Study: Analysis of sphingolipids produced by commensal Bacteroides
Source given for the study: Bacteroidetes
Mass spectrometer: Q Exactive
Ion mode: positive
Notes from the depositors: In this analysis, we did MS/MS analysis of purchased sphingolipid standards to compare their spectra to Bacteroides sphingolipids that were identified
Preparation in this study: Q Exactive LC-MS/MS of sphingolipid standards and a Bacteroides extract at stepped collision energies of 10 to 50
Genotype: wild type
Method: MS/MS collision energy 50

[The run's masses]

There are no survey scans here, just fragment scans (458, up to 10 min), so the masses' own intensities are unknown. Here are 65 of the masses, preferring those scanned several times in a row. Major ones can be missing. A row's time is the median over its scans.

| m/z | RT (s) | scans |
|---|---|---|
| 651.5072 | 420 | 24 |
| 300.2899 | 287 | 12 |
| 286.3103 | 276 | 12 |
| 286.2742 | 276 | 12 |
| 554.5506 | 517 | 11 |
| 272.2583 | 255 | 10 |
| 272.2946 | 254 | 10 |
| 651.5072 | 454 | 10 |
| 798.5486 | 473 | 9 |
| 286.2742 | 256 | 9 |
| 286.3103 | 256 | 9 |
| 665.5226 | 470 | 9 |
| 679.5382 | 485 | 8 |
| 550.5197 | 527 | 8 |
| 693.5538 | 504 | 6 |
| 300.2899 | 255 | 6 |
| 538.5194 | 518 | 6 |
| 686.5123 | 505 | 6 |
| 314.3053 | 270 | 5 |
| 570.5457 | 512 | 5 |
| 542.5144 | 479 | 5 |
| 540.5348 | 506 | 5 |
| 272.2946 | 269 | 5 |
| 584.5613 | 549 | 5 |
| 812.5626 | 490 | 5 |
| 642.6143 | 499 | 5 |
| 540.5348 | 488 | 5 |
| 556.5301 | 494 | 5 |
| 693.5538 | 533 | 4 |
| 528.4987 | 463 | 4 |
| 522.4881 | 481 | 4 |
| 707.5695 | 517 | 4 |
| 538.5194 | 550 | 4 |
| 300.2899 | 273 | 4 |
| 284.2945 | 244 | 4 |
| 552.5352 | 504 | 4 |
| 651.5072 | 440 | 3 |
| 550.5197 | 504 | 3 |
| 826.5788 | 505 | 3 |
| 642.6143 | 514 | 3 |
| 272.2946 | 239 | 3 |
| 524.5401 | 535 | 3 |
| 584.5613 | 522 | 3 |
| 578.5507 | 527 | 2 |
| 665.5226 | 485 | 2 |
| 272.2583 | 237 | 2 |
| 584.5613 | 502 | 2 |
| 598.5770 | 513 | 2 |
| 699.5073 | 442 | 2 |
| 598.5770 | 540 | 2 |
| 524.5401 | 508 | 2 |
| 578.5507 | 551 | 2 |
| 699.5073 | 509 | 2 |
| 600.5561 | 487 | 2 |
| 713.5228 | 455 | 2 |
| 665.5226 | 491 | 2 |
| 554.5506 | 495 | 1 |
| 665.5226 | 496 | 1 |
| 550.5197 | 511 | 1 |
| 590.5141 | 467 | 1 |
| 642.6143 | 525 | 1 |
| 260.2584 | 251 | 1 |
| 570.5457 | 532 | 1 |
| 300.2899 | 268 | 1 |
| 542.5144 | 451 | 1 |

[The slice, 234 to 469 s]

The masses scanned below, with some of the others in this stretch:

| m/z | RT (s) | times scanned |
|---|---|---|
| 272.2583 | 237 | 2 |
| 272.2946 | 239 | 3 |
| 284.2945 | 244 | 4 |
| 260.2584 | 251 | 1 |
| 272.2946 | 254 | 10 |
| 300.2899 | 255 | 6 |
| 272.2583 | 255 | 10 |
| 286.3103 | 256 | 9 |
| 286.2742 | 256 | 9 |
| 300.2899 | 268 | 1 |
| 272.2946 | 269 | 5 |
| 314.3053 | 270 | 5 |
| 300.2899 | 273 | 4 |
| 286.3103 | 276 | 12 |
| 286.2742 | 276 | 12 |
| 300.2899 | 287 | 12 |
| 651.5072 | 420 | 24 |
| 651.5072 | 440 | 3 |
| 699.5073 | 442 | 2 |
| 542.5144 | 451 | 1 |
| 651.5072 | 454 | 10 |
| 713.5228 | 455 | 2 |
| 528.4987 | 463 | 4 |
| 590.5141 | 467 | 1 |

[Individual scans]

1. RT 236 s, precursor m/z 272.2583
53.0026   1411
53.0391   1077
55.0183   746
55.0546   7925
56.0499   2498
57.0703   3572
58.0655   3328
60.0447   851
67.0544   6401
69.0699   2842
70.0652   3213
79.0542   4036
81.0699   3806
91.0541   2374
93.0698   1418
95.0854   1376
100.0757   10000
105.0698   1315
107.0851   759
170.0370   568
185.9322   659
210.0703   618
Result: Likely formula C16H33NO2 ([M+H]+, ion C16H34NO2+).
Peak assignments: m/z 107.0851 C8H11+ | m/z 105.0698 C8H9+ | m/z 100.0757 C5H10NO+ loss of C11H24O | m/z 95.0854 C7H11+ | m/z 93.0698 C7H9+ | m/z 91.0541 C7H7+ | m/z 81.0699 C6H9+ | m/z 79.0542 C6H7+ | m/z 70.0652 C4H8N+ | m/z 69.0699 C5H9+ | m/z 67.0544 C5H7+ | m/z 60.0447 C2H6NO+ | m/z 58.0655 C3H8N+ | m/z 57.0703 C4H9+ | m/z 56.0499 C3H6N+ | m/z 55.0546 C4H7+ | m/z 55.0183 C3H3O+ | m/z 53.0391 C4H5+ | m/z 53.0026 C3HO+

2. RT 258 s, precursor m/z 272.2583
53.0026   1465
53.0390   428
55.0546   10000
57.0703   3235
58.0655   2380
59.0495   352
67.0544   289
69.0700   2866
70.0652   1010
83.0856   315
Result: Likely formula C16H33NO2 ([M+H]+, ion C16H34NO2+).
Peak assignments: m/z 70.0652 C4H8N+ | m/z 69.0700 C5H9+ | m/z 58.0655 C3H8N+ | m/z 57.0703 C4H9+ | m/z 55.0546 C4H7+ | m/z 53.0390 C4H5+ | m/z 53.0026 C3HO+

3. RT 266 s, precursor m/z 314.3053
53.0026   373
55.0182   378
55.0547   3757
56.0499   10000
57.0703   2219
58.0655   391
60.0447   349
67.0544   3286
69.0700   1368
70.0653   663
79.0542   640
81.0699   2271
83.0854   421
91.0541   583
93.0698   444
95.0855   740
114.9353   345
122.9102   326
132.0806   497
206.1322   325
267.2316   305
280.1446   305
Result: The ion is C19H40NO2+.
Peak assignments: m/z 95.0855 C7H11+ | m/z 93.0698 C7H9+ | m/z 91.0541 C7H7+ | m/z 83.0854 C6H11+ | m/z 81.0699 C6H9+ | m/z 79.0542 C6H7+ | m/z 70.0653 C4H8N+ | m/z 69.0700 C5H9+ | m/z 67.0544 C5H7+ | m/z 57.0703 C4H9+ | m/z 56.0499 C3H6N+ | m/z 55.0547 C4H7+

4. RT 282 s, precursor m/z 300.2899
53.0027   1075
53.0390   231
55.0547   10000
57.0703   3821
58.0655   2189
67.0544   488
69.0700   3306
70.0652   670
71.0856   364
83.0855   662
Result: The ion is C18H38NO2+.
Peak assignments: m/z 83.0855 C6H11+ | m/z 70.0652 C4H8N+ | m/z 69.0700 C5H9+ | m/z 67.0544 C5H7+ | m/z 58.0655 C3H8N+ | m/z 57.0703 C4H9+ | m/z 55.0547 C4H7+ | m/z 53.0027 C3HO+

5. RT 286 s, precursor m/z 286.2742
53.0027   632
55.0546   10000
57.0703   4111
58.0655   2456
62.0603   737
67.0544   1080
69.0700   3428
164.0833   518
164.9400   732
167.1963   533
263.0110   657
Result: Likely formula C17H35NO2 ([M+H]+, ion C17H36NO2+).
Peak assignments: m/z 69.0700 C5H9+ | m/z 67.0544 C5H7+ | m/z 62.0603 C2H8NO+ | m/z 58.0655 C3H8N+ | m/z 57.0703 C4H9+ | m/z 55.0546 C4H7+ | m/z 53.0027 C3HO+

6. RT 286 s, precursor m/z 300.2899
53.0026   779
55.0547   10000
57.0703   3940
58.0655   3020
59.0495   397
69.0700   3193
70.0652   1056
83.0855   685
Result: The ion is C18H38NO2+.
Peak assignments: m/z 83.0855 C6H11+ | m/z 70.0652 C4H8N+ | m/z 69.0700 C5H9+ | m/z 58.0655 C3H8N+ | m/z 57.0703 C4H9+ | m/z 55.0547 C4H7+ | m/z 53.0026 C3HO+

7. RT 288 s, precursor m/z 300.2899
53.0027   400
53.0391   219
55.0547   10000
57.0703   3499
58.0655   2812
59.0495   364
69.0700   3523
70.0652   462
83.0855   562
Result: The ion is C18H38NO2+.
Peak assignments: m/z 83.0855 C6H11+ | m/z 70.0652 C4H8N+ | m/z 69.0700 C5H9+ | m/z 58.0655 C3H8N+ | m/z 57.0703 C4H9+ | m/z 55.0547 C4H7+

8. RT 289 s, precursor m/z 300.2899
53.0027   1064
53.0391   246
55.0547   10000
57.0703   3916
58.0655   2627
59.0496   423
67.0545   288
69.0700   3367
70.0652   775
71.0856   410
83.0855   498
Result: The ion is C18H38NO2+.
Peak assignments: m/z 83.0855 C6H11+ | m/z 71.0856 C5H11+ | m/z 70.0652 C4H8N+ | m/z 69.0700 C5H9+ | m/z 59.0496 C3H7O+ | m/z 58.0655 C3H8N+ | m/z 57.0703 C4H9+ | m/z 55.0547 C4H7+ | m/z 53.0027 C3HO+

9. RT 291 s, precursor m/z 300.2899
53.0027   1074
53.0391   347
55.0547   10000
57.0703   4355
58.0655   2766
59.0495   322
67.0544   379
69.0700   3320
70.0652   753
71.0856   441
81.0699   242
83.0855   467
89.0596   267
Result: The ion is C18H38NO2+.
Peak assignments: m/z 83.0855 C6H11+ | m/z 71.0856 C5H11+ | m/z 70.0652 C4H8N+ | m/z 69.0700 C5H9+ | m/z 58.0655 C3H8N+ | m/z 57.0703 C4H9+ | m/z 55.0547 C4H7+ | m/z 53.0027 C3HO+

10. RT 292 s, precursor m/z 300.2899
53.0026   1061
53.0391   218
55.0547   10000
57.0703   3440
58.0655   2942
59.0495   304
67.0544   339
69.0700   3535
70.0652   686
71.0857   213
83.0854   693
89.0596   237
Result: The ion is C18H38NO2+.
Peak assignments: m/z 83.0854 C6H11+ | m/z 70.0652 C4H8N+ | m/z 69.0700 C5H9+ | m/z 58.0655 C3H8N+ | m/z 57.0703 C4H9+ | m/z 55.0547 C4H7+ | m/z 53.0026 C3HO+

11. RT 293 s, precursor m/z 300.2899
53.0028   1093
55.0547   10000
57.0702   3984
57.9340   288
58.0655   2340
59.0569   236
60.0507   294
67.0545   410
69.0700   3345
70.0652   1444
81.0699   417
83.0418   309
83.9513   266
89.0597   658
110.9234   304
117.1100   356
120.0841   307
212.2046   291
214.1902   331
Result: The ion is C18H38NO2+.
Peak assignments: m/z 81.0699 C6H9+ | m/z 70.0652 C4H8N+ | m/z 69.0700 C5H9+ | m/z 67.0545 C5H7+ | m/z 58.0655 C3H8N+ | m/z 57.0702 C4H9+ | m/z 55.0547 C4H7+ | m/z 53.0028 C3HO+

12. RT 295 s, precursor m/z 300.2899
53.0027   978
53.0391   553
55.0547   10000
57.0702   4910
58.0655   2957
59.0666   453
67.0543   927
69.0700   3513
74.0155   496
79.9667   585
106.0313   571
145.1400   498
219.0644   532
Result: The ion is C18H38NO2+.
Peak assignments: m/z 69.0700 C5H9+ | m/z 67.0543 C5H7+ | m/z 58.0655 C3H8N+ | m/z 57.0702 C4H9+ | m/z 55.0547 C4H7+ | m/z 53.0391 C4H5+ | m/z 53.0027 C3HO+

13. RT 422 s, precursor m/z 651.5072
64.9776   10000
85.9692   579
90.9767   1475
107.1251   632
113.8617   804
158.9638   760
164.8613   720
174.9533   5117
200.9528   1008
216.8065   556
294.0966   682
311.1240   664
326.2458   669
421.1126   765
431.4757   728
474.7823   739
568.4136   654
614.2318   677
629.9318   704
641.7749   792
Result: Reads as inorganic or metal-containing ion.

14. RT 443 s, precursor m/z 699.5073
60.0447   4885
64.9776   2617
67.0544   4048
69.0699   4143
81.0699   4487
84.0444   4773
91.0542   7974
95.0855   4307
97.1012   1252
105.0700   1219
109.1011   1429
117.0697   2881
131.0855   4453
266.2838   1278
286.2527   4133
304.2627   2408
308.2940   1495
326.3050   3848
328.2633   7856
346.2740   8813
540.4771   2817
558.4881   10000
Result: Ion formula probably C38H72N2O7P+.
Peak assignments: m/z 558.4881 C36H64NO3+ loss of C2H8NO4P | m/z 540.4771 C36H62NO2+ | m/z 346.2740 C22H36NO2+ | m/z 328.2633 C22H34NO+ | m/z 326.3050 C20H40NO2+ | m/z 308.2940 C20H38NO+ | m/z 304.2627 C20H34NO+ | m/z 286.2527 C20H32N+ | m/z 266.2838 C18H36N+ | m/z 131.0855 C10H11+ | m/z 117.0697 C9H9+ | m/z 109.1011 C8H13+ | m/z 105.0700 C8H9+ | m/z 97.1012 C7H13+ | m/z 95.0855 C7H11+ | m/z 91.0542 C7H7+ | m/z 84.0444 C4H6NO+ | m/z 81.0699 C6H9+ | m/z 69.0699 C5H9+ | m/z 67.0544 C5H7+ | m/z 60.0447 C2H6NO+

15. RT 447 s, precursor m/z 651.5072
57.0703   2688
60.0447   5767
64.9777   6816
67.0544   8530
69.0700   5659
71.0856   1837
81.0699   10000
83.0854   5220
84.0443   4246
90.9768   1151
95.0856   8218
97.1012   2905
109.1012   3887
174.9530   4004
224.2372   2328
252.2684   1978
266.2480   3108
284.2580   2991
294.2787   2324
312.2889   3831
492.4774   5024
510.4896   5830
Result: The ion is C34H72N2O7P+. Likely class: Organic phosphoric acids and derivatives.
Peak assignments: m/z 492.4774 C32H62NO2+ | m/z 312.2889 C19H38NO2+ | m/z 294.2787 C19H36NO+ | m/z 284.2580 C17H34NO2+ | m/z 266.2480 C17H32NO+ | m/z 252.2684 C17H34N+ | m/z 224.2372 C15H30N+ | m/z 109.1012 C8H13+ | m/z 97.1012 C7H13+ | m/z 95.0856 C7H11+ | m/z 84.0443 C4H6NO+ | m/z 83.0854 C6H11+ | m/z 81.0699 C6H9+ | m/z 71.0856 C5H11+ | m/z 69.0700 C5H9+ | m/z 67.0544 C5H7+ | m/z 60.0447 C2H6NO+ | m/z 57.0703 C4H9+

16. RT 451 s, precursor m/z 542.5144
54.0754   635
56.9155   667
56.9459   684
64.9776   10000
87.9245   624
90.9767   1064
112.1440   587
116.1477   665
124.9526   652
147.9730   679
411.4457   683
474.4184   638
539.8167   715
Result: Reads as inorganic or metal-containing ion.

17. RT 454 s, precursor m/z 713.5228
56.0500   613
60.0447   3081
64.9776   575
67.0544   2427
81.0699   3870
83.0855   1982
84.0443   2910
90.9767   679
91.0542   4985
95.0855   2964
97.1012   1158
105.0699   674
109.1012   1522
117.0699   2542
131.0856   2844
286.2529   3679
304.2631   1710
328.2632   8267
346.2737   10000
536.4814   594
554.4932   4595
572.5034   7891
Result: Ion formula probably C39H74N2O7P+.
Peak assignments: m/z 572.5034 C37H66NO3+ loss of C2H8NO4P | m/z 554.4932 C37H64NO2+ | m/z 536.4814 C37H62NO+ | m/z 346.2737 C22H36NO2+ | m/z 328.2632 C22H34NO+ | m/z 304.2631 C20H34NO+ | m/z 286.2529 C20H32N+ | m/z 131.0856 C10H11+ | m/z 117.0699 C9H9+ | m/z 109.1012 C8H13+ | m/z 105.0699 C8H9+ | m/z 97.1012 C7H13+ | m/z 95.0855 C7H11+ | m/z 91.0542 C7H7+ | m/z 84.0443 C4H6NO+ | m/z 83.0855 C6H11+ | m/z 81.0699 C6H9+ | m/z 67.0544 C5H7+ | m/z 60.0447 C2H6NO+ | m/z 56.0500 C3H6N+

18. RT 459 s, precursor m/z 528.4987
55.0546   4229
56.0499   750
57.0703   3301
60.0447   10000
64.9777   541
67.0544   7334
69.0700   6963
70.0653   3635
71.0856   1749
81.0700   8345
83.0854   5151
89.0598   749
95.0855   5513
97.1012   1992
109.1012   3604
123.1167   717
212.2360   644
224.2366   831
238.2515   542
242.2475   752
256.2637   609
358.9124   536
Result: The ion is C32H66NO4+. Likely class: Sphingolipids.
Peak assignments: m/z 256.2637 C16H34NO+ | m/z 242.2475 C15H32NO+ | m/z 224.2366 C15H30N+ | m/z 123.1167 C9H15+ | m/z 109.1012 C8H13+ | m/z 97.1012 C7H13+ | m/z 95.0855 C7H11+ | m/z 83.0854 C6H11+ | m/z 81.0700 C6H9+ | m/z 71.0856 C5H11+ | m/z 70.0653 C4H8N+ | m/z 69.0700 C5H9+ | m/z 67.0544 C5H7+ | m/z 60.0447 C2H6NO+ | m/z 57.0703 C4H9+ | m/z 56.0499 C3H6N+ | m/z 55.0546 C4H7+

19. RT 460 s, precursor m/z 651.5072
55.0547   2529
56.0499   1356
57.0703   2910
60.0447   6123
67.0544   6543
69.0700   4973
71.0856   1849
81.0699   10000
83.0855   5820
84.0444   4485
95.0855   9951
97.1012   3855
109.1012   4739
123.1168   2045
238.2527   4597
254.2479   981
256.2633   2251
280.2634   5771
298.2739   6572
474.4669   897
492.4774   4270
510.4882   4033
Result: Likely formula C34H71N2O7P ([M+H]+, ion C34H72N2O7P+). Likely class: Organic phosphoric acids and derivatives.
Peak assignments: m/z 510.4882 C32H64NO3+ loss of C2H8NO4P | m/z 492.4774 C32H62NO2+ | m/z 474.4669 C32H60NO+ | m/z 298.2739 C18H36NO2+ | m/z 280.2634 C18H34NO+ | m/z 256.2633 C16H34NO+ | m/z 254.2479 C16H32NO+ | m/z 238.2527 C16H32N+ | m/z 123.1168 C9H15+ | m/z 109.1012 C8H13+ | m/z 97.1012 C7H13+ | m/z 95.0855 C7H11+ | m/z 84.0444 C4H6NO+ | m/z 83.0855 C6H11+ | m/z 81.0699 C6H9+ | m/z 71.0856 C5H11+ | m/z 69.0700 C5H9+ | m/z 67.0544 C5H7+ | m/z 60.0447 C2H6NO+ | m/z 57.0703 C4H9+ | m/z 56.0499 C3H6N+ | m/z 55.0547 C4H7+

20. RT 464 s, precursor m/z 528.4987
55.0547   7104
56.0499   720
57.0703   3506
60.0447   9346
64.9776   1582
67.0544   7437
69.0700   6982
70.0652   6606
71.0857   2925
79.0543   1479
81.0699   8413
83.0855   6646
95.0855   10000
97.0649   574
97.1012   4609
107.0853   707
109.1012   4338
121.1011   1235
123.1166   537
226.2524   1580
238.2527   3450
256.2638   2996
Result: The ion is C32H66NO4+. Likely class: Sphingolipids.
Peak assignments: m/z 256.2638 C16H34NO+ | m/z 238.2527 C16H32N+ | m/z 226.2524 C15H32N+ | m/z 123.1166 C9H15+ | m/z 121.1011 C9H13+ | m/z 109.1012 C8H13+ | m/z 107.0853 C8H11+ | m/z 97.1012 C7H13+ | m/z 97.0649 C6H9O+ | m/z 95.0855 C7H11+ | m/z 83.0855 C6H11+ | m/z 81.0699 C6H9+ | m/z 79.0543 C6H7+ | m/z 71.0857 C5H11+ | m/z 70.0652 C4H8N+ | m/z 69.0700 C5H9+ | m/z 67.0544 C5H7+ | m/z 60.0447 C2H6NO+ | m/z 57.0703 C4H9+ | m/z 56.0499 C3H6N+ | m/z 55.0547 C4H7+

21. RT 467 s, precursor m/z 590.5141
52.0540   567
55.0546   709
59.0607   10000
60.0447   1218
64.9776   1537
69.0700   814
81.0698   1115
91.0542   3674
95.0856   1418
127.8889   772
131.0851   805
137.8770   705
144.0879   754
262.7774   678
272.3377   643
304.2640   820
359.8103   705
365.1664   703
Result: Low-mass fragments fit 131.0851 C10H11+, 95.0856 C7H11+, 91.0542 C7H7+, 81.0698 C6H9+, 69.0700 C5H9+, 60.0447 C2H6NO+, 59.0607 C2H7N2+, 55.0546 C4H7+. Possible markers: 91.0542 (benzyl or tropylium).

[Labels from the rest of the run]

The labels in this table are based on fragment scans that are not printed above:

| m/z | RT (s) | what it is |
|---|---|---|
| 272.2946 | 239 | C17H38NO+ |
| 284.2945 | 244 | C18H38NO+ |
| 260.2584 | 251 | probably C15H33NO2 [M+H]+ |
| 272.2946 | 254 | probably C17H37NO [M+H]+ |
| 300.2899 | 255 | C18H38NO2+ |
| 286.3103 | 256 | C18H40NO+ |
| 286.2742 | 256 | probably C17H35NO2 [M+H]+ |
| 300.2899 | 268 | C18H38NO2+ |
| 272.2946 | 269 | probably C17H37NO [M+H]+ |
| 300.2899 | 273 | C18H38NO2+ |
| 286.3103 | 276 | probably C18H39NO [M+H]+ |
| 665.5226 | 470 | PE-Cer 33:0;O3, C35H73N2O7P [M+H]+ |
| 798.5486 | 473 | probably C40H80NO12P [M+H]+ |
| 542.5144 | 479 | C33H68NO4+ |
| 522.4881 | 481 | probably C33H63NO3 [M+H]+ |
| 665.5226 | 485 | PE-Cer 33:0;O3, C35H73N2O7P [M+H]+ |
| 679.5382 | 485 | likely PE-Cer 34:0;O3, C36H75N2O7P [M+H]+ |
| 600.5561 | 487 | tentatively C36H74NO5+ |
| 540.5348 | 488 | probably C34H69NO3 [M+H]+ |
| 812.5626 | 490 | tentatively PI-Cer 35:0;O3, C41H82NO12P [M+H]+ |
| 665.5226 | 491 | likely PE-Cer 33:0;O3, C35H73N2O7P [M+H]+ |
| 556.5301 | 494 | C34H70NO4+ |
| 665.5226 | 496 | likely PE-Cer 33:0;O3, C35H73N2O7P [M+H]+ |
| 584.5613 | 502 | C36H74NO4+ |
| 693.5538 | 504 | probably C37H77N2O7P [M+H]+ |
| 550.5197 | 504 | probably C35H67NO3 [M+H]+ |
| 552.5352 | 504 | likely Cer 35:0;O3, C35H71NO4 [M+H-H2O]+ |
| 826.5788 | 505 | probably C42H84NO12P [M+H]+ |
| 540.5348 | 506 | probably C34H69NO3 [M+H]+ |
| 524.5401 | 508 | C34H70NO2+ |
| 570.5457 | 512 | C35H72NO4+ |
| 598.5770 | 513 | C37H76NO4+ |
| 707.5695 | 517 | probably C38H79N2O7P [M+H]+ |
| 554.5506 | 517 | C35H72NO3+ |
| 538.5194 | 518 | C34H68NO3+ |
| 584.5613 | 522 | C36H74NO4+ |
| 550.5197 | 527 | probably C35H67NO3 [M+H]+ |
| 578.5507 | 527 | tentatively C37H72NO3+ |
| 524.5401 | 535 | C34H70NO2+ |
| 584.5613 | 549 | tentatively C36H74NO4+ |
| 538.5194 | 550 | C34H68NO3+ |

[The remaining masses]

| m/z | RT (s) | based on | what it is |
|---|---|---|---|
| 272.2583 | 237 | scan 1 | probably C16H33NO2 [M+H]+ |
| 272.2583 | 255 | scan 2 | probably C16H33NO2 [M+H]+ |
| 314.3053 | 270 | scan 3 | C19H40NO2+ |
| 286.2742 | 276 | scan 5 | probably C17H35NO2 [M+H]+ |
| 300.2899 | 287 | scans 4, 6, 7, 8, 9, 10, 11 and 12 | C18H38NO2+ |
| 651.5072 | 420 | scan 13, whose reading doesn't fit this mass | unassigned |
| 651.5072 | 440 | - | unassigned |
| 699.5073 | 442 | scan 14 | tentatively C38H72N2O7P+ |
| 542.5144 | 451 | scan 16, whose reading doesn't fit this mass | unassigned |
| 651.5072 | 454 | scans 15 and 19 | probably C34H71N2O7P [M+H]+ |
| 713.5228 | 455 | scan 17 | tentatively C39H74N2O7P+ |
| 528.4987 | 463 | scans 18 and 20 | C32H66NO4+ |
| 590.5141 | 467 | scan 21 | unassigned |
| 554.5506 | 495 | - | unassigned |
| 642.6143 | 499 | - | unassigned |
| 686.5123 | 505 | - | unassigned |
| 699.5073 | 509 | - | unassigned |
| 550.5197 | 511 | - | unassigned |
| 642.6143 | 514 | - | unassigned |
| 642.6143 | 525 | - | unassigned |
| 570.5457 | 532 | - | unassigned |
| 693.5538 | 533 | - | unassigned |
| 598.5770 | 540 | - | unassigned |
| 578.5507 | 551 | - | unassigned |